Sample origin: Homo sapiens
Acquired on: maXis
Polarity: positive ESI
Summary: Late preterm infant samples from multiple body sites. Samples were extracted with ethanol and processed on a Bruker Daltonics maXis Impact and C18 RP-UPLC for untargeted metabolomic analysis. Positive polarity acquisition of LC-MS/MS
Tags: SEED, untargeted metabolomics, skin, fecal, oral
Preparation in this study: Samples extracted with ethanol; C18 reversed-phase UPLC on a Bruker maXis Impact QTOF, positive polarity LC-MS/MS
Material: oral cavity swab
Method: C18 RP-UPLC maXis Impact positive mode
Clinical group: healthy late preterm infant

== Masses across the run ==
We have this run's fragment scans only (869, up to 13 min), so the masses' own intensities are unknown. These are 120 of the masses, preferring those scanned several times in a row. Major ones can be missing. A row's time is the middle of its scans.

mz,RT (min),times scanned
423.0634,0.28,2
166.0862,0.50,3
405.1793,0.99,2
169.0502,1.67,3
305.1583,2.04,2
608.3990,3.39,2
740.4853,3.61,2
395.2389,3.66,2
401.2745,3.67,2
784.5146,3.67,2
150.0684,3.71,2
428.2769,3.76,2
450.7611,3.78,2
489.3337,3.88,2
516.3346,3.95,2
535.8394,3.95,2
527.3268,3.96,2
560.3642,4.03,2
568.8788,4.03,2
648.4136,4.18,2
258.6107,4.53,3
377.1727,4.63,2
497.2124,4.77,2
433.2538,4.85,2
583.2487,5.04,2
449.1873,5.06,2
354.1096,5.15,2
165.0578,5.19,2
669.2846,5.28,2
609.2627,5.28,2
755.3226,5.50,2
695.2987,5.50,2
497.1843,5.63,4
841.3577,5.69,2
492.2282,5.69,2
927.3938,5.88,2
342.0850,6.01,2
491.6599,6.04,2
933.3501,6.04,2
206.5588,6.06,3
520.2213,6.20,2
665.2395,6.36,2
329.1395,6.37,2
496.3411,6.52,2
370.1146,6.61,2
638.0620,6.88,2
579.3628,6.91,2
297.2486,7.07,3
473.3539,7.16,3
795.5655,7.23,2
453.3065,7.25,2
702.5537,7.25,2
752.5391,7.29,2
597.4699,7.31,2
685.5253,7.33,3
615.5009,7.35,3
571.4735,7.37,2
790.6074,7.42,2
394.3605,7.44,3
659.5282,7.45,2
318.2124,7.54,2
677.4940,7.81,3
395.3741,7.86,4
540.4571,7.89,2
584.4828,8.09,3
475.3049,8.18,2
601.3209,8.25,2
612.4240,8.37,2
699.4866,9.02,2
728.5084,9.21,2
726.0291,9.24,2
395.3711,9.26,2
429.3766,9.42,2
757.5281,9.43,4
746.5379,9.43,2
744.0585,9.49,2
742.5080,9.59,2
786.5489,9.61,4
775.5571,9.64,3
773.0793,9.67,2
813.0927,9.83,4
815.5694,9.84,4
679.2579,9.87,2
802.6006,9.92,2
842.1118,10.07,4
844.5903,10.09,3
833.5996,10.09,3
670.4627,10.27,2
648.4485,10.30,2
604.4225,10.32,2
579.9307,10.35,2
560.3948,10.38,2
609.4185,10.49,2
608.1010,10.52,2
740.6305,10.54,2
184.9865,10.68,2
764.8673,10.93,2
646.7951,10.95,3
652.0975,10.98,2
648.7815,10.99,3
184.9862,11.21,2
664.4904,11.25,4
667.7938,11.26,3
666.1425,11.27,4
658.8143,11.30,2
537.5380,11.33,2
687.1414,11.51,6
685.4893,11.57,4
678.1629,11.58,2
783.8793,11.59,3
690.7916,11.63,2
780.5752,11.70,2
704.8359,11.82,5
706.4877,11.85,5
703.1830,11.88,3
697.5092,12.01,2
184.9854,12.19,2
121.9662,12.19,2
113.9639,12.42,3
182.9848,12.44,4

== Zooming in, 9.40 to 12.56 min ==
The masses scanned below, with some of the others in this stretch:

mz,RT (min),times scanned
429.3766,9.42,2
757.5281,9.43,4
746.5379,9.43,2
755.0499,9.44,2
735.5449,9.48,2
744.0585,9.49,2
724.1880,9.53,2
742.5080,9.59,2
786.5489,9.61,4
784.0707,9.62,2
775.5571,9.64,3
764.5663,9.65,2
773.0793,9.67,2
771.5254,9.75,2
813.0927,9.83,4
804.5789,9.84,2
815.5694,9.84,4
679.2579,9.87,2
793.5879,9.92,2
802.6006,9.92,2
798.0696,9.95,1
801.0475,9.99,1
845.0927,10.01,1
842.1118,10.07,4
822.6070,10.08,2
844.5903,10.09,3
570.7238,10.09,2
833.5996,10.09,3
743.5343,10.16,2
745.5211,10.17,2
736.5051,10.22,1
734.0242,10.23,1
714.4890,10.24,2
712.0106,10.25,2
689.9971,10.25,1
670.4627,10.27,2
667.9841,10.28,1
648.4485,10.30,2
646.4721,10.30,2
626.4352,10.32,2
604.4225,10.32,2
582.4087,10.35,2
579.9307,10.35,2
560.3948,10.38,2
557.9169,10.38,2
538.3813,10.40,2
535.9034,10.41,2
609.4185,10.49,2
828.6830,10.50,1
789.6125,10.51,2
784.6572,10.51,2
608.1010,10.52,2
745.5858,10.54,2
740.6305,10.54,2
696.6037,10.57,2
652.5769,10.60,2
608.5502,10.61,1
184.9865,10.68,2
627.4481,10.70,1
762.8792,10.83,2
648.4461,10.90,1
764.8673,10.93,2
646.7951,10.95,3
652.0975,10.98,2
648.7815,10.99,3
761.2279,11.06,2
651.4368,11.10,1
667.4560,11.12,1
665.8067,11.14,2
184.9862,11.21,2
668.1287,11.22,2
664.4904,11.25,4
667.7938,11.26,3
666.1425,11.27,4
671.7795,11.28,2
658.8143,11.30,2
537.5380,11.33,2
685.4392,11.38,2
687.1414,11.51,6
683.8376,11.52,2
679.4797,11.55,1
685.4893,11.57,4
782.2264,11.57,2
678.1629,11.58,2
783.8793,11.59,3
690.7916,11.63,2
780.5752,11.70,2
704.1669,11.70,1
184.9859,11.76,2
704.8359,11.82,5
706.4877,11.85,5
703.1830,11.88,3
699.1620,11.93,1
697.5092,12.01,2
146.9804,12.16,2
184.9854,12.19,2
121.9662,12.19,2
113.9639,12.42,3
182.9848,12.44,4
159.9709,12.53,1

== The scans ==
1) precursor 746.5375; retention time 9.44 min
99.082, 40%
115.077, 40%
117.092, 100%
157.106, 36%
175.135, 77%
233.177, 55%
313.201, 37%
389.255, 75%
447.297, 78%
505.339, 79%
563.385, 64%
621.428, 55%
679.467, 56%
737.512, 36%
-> No confident formula. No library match.

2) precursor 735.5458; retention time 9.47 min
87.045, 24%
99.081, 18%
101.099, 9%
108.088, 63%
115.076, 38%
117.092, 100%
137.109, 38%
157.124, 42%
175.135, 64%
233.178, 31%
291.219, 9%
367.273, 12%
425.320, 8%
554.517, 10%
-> Best ion formula, uncertain: C42H76N2O6P+. This scan alone may not settle the call.
Peak formulas, by exact mass:
87.045 C4H7O2+
99.081 C6H11O+
115.076 C6H11O2+
117.092 C6H13O2+
157.124 C9H17O2+

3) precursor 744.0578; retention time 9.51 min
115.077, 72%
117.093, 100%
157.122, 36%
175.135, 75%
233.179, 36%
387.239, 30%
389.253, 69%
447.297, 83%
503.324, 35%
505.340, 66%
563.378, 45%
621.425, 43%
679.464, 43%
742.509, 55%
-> No confident formula. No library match.

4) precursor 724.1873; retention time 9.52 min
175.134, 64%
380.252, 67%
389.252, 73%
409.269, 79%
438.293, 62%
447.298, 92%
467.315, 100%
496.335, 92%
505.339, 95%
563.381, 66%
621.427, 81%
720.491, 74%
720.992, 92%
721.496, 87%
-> No confident formula. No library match.

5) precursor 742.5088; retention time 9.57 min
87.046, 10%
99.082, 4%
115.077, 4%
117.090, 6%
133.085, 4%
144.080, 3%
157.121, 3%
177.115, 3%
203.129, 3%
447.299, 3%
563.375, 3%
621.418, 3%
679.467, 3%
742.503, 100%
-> Fragments with one fitting formula: 99.082 C6H11O+, 87.046 C4H7O2+. Formula candidates: C40H72NO11+ 0.12. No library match.

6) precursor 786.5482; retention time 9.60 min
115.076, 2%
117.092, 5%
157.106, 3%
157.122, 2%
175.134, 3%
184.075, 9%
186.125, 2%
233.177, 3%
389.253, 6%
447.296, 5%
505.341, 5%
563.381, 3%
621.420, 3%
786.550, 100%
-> Best ion formula, uncertain: C44H78NNaO7P+. This ion alone may not settle the call.
Peak formulas, by exact mass:
115.076 C6H11O2+
117.092 C6H13O2+
157.122 C9H17O2+
175.134 C9H19O3+
186.125 C11H17NNa+
233.177 C12H25O4+
786.550 C44H78NNaO7P+ (precursor)

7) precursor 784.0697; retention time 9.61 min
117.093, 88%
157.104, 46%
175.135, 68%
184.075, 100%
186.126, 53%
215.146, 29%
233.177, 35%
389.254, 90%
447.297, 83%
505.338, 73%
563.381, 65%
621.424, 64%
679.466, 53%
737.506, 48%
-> No confident formula. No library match.

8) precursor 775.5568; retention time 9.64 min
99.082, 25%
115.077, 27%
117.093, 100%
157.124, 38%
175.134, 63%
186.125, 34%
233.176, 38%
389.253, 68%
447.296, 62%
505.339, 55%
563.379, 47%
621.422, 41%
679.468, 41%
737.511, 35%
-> No confident formula. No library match.

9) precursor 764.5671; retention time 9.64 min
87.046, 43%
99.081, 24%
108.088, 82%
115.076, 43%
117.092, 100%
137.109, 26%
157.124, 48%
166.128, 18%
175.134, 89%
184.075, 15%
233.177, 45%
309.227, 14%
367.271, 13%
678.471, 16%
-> Tentatively the lipid PC O-36:6 (C44H78NO7P, [M+H]+). This scan alone may not settle the call.
Peak formulas, by exact mass:
87.046 C4H7O2+
99.081 C6H11O+
115.076 C6H11O2+
117.092 C6H13O2+
157.124 C9H17O2+
175.134 C9H19O3+
233.177 C12H25O4+

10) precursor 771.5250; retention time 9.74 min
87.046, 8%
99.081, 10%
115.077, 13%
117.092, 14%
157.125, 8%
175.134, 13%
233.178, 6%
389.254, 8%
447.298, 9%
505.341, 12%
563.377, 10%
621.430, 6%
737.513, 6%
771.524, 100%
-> Fragments with one fitting formula: 87.046 C4H7O2+. No confident formula. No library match.

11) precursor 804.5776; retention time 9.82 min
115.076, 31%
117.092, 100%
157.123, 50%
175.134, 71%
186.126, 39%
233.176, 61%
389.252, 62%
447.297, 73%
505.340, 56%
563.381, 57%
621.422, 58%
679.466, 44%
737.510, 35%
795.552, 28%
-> No confident formula. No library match.

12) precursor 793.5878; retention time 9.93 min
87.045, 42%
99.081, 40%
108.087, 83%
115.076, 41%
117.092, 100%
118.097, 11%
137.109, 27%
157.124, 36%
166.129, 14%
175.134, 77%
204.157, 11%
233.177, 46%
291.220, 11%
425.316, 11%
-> Fragments with one fitting formula: 157.124 C9H17O2+, 137.109 C8H13N2+, 87.045 C4H7O2+. No confident formula. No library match.

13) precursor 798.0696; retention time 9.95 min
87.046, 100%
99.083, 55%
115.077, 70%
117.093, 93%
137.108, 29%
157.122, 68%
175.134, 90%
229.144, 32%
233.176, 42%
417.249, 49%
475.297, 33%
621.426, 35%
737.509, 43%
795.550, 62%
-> Fragments with one fitting formula: 117.093 C6H13O2+, 87.046 C4H7O2+. No confident formula. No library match.

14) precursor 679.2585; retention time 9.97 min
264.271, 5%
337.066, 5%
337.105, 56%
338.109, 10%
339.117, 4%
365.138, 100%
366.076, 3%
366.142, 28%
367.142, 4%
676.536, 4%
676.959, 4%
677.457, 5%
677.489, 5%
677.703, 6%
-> Formula candidates: C33H43O15+ 0.35. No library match.

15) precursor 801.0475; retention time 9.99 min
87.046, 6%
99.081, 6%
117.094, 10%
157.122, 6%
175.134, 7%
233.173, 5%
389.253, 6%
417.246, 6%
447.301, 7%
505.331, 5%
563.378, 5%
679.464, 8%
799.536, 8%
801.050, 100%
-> Fragments with one fitting formula: 87.046 C4H7O2+. No confident formula. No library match.

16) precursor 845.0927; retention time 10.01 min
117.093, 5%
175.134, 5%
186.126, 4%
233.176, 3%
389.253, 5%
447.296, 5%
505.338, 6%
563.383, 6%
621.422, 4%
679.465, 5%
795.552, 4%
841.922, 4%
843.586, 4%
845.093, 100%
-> Fragments with one fitting formula: 117.093 C6H13O2+. No confident formula. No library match.

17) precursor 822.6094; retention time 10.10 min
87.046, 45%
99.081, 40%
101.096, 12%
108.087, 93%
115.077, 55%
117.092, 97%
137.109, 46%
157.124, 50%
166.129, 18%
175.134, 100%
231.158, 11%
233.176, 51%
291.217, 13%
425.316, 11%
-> Fragments with one fitting formula: 137.109 C8H13N2+, 87.046 C4H7O2+. No confident formula. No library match.

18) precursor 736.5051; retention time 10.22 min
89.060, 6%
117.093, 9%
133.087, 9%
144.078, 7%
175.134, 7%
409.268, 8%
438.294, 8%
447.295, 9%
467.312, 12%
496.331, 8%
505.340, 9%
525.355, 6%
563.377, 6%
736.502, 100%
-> Fragments with one fitting formula: 117.093 C6H13O2+, 89.060 C4H9O2+. No confident formula. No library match.

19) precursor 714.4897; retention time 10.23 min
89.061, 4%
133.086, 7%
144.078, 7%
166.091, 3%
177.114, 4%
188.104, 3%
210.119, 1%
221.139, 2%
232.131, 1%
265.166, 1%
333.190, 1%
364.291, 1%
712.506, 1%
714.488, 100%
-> Fragments with one fitting formula: 89.061 C4H9O2+. No confident formula. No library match.

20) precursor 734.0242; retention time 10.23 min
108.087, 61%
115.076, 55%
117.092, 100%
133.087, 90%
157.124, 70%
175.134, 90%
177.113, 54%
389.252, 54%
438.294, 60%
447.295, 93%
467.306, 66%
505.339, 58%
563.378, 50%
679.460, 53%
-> No confident formula. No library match.

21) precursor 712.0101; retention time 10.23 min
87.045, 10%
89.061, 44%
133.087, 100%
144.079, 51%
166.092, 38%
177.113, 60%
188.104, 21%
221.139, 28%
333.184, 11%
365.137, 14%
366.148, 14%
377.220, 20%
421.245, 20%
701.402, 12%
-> Fragments with one fitting formula: 89.061 C4H9O2+, 87.045 C4H7O2+. No confident formula. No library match.

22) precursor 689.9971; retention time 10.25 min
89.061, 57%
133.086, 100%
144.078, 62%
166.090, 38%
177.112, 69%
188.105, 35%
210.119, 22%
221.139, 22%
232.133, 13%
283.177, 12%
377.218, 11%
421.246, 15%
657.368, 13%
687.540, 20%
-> Fragments with one fitting formula: 89.061 C4H9O2+. No confident formula. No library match.

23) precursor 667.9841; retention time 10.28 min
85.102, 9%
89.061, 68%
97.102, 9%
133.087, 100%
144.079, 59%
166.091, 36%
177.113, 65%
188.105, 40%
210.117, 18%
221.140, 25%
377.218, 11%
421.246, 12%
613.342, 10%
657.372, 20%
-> Fragments with one fitting formula: 97.102 C7H13+, 89.061 C4H9O2+, 85.102 C6H13+. No confident formula. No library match.

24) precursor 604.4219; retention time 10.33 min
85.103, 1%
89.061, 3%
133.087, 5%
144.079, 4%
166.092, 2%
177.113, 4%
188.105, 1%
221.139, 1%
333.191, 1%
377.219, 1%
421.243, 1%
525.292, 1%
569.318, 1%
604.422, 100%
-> Fragments with one fitting formula: 89.061 C4H9O2+, 85.103 C6H13+. No confident formula. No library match.

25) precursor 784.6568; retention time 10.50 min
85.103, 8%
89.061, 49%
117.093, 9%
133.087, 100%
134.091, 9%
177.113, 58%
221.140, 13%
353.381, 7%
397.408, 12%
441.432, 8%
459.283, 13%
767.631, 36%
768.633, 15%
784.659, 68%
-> Mass differences fit NH3 to 767.631. Fragments with one fitting formula: 117.093 C6H13O2+, 89.061 C4H9O2+, 85.103 C6H13+. No confident formula. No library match.

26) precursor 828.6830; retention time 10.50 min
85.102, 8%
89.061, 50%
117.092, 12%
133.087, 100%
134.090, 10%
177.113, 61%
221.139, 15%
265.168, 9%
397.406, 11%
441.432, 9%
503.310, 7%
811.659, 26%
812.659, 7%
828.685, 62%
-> Best ion formula, uncertain: C44H94NO12+.
Peak formulas, by exact mass:
85.102 C6H13+
117.092 C6H13O2+
397.406 C26H53O2+
441.432 C28H57O3+
503.310 C22H47O12+
811.659 C44H91O12+
828.685 C44H94NO12+ (precursor)

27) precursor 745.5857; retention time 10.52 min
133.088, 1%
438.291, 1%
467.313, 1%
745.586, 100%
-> The ion is C40H82NaO10+. This ion alone may not settle the call.

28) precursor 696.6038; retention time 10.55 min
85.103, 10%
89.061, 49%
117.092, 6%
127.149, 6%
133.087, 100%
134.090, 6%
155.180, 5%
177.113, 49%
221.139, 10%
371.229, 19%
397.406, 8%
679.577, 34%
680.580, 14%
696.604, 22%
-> C38H82NO9+; most likely C38H78O9 as [M+NH4]+. No structure assigned.
Candidates for C38H78O9 [M+NH4]+, with the chance of each:
CCCCCCCCCCCCCCCCCCCCCCOCCOCCOCCOCCOCCOCCOCCOCCO (in silico): 0.17
other: 0.83
Peak formulas, by exact mass:
85.103 C6H13+
117.092 C6H13O2+
127.149 C9H19+
155.180 C11H23+
371.229 C16H35O9+
679.577 C38H79O9+
696.604 C38H82NO9+ (precursor)

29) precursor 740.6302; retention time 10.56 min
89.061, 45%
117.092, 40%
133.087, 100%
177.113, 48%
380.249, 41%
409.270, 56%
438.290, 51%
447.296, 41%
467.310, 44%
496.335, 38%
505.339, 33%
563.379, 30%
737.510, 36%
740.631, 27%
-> The ion is C40H86NO10+. This scan alone may not settle the call. Much of the strong signal is not assigned to this ion.

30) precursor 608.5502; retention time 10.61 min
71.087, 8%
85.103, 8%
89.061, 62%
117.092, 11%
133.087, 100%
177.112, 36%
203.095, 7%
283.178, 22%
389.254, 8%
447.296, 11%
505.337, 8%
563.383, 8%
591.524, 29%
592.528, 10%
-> Best ion formula, uncertain: C34H74NO7+.
Candidates for C34H70O7 [M+NH4]+, with the chance of each:
CCCCCCCCCCCCCCCCCCCCCCOCCOCCOCCOCCOCCOCCO (in silico): 0.15
other: 0.85
Peak formulas, by exact mass:
71.087 C5H11+
117.092 C6H13O2+
591.524 C34H71O7+

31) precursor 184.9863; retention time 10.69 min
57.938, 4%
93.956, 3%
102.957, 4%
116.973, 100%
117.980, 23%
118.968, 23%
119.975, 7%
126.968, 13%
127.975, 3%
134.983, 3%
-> Reads as inorganic or metal-containing ion.

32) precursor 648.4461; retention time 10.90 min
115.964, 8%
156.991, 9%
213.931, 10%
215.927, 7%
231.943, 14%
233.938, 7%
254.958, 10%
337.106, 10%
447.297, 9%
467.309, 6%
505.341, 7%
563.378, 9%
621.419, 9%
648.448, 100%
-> No confident formula. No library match.

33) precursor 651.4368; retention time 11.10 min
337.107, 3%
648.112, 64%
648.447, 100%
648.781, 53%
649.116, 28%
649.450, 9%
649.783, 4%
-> Best ion formula, uncertain: C35H65NaO7P+. This ion alone may not settle the call. Much of the strong signal is not assigned to this ion.

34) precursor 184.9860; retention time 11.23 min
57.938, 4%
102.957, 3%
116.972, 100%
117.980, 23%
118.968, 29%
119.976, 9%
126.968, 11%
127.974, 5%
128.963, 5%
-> Reads as inorganic or metal-containing ion.

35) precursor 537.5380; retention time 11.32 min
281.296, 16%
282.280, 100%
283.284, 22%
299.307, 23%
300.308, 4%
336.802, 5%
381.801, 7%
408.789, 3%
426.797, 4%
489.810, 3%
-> [M+H]+ of C34H68N2O2; a weak lead is N-[2-(hexadecanoylamino)ethyl]hexadecanamide, CCCCCCCCCCCCCCCC(=O)NCCNC(=O)CCCCCCCCCCCCCCC or something close to it.
Peak formulas, by exact mass:
281.296 C18H37N2+
282.280 C18H36NO+
299.307 C18H39N2O+

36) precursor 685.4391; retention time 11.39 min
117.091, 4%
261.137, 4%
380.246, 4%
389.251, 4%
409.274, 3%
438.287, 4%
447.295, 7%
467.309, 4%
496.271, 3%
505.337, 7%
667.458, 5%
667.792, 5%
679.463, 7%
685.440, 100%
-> Best ion formula, uncertain: C42H63NaO4P+. This ion alone may not settle the call.

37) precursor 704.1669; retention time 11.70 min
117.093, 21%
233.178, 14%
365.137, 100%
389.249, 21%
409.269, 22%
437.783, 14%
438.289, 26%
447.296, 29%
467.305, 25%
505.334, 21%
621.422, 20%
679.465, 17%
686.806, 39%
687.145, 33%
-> Mass differences fit NH3 to 687.145. No confident formula. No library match.

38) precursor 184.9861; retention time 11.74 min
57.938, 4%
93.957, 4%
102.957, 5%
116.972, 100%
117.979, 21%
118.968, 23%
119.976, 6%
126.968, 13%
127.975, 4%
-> Reads as inorganic or metal-containing ion.

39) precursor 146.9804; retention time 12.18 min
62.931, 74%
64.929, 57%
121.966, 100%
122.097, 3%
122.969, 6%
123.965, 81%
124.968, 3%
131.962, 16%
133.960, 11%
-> Reads as inorganic or metal-containing ion.

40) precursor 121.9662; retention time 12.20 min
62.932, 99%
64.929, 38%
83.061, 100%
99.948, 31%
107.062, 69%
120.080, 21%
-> Reads as inorganic or metal-containing ion. This scan alone may not settle the call.

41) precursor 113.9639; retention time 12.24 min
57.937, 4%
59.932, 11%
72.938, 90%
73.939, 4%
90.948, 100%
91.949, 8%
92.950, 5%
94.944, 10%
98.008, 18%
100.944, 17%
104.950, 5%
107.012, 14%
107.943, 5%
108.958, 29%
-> Reads as inorganic or metal-containing ion.

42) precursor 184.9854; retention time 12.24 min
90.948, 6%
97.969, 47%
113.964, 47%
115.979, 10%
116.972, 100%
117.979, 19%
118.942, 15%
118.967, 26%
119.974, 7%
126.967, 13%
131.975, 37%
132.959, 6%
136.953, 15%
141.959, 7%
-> Reads as inorganic or metal-containing ion.

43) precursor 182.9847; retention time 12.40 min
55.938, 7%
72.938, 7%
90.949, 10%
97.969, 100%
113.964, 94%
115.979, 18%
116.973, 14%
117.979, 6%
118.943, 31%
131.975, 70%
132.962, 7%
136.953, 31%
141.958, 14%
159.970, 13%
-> Reads as inorganic or metal-containing ion.

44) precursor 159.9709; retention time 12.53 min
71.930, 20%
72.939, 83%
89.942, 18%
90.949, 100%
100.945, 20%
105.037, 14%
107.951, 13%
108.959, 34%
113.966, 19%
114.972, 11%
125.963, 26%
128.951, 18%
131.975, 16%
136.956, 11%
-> Reads as inorganic or metal-containing ion.

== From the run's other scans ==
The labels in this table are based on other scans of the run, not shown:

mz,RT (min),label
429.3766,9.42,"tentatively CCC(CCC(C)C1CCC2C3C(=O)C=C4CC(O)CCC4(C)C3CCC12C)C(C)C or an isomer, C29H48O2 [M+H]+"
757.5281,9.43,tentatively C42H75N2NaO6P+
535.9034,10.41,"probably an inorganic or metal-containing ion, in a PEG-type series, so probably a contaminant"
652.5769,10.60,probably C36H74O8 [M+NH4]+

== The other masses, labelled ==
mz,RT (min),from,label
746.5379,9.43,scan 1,unassigned
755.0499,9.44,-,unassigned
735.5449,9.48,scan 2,tentatively C42H76N2O6P+
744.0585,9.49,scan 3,unassigned
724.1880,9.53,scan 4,unassigned
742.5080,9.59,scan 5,unassigned
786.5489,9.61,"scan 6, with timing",probably [M+Na]+ of the molecule that gives 764.5663 (tentatively PC O-36:6)
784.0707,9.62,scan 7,unassigned
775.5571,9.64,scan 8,unassigned
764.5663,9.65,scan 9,"tentatively PC O-36:6, C44H78NO7P [M+H]+"
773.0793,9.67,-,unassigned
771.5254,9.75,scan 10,unassigned
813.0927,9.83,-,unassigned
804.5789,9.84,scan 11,unassigned
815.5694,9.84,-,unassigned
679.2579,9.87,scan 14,unassigned
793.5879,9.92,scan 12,unassigned
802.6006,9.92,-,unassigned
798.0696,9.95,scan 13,unassigned
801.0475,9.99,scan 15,unassigned
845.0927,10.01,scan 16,unassigned
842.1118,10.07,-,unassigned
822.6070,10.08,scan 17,unassigned
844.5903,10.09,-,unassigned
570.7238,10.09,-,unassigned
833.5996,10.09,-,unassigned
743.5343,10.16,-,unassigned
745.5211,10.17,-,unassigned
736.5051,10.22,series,"probably an ethoxylated polymer, one of a series 44.026 Da apart in neutral mass"
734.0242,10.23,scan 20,unassigned
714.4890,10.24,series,"probably an ethoxylated polymer, one of a series 44.026 Da apart in neutral mass"
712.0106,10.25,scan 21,unassigned
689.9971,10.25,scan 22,unassigned
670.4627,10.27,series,"probably an ethoxylated polymer, one of a series 44.026 Da apart in neutral mass"
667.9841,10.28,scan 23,unassigned
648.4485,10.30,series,"probably an ethoxylated polymer, one of a series 44.026 Da apart in neutral mass"
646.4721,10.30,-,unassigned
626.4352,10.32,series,"probably an ethoxylated polymer, one of a series 44.026 Da apart in neutral mass"
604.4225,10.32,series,"probably an ethoxylated polymer, one of a series 44.026 Da apart in neutral mass"
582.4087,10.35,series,"probably an ethoxylated polymer, one of a series 44.026 Da apart in neutral mass"
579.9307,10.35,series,"probably an ethoxylated polymer, one of a series 44.026 Da apart in neutral mass"
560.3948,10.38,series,"probably an ethoxylated polymer, one of a series 44.026 Da apart in neutral mass"
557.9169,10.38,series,"probably an ethoxylated polymer, one of a series 44.026 Da apart in neutral mass"
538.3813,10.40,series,"probably an ethoxylated polymer, one of a series 44.026 Da apart in neutral mass"
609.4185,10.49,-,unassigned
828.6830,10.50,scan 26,tentatively C44H94NO12+
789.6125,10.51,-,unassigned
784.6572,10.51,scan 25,unassigned
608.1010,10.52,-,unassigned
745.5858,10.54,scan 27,probably C40H82NaO10+
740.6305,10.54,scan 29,probably C40H86NO10+ (the spectrum may be mixed)
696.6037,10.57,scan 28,probably C38H78O9 [M+NH4]+
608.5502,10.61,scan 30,tentatively C34H74NO7+
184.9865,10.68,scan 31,probably an inorganic or metal-containing ion
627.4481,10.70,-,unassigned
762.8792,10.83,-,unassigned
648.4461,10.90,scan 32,unassigned
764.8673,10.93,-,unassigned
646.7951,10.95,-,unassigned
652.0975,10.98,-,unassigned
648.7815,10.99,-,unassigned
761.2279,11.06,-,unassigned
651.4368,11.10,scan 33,tentatively C35H65NaO7P+ (the spectrum may be mixed)
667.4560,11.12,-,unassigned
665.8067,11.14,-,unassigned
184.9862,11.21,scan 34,probably an inorganic or metal-containing ion
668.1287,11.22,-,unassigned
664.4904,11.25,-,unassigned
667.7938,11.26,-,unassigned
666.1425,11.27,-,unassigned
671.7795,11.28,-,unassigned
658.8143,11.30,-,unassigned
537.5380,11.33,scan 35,"tentatively N-[2-(hexadecanoylamino)ethyl]hexadecanamide or an isomer, C34H68N2O2 [M+H]+, usually a lab contaminant"
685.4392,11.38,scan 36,tentatively C42H63NaO4P+
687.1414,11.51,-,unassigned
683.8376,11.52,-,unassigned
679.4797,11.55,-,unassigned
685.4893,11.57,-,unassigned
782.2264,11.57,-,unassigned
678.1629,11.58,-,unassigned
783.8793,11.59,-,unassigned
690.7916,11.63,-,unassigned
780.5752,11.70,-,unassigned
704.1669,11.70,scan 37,unassigned
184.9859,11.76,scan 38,probably an inorganic or metal-containing ion
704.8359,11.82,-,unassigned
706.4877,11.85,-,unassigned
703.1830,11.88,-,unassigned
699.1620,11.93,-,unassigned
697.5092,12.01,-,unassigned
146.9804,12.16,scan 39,probably an inorganic or metal-containing ion
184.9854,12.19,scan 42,probably an inorganic or metal-containing ion
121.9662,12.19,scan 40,probably an inorganic or metal-containing ion
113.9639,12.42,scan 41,probably an inorganic or metal-containing ion
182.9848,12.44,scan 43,probably an inorganic or metal-containing ion
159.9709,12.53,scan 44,probably an inorganic or metal-containing ion

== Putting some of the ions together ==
- At 9.65 min, 2 masses probably come from one molecule, tentatively PC O-36:6 (C44H78NO7P): 764.5663 [M+H]+ and 786.5489 [M+Na]+.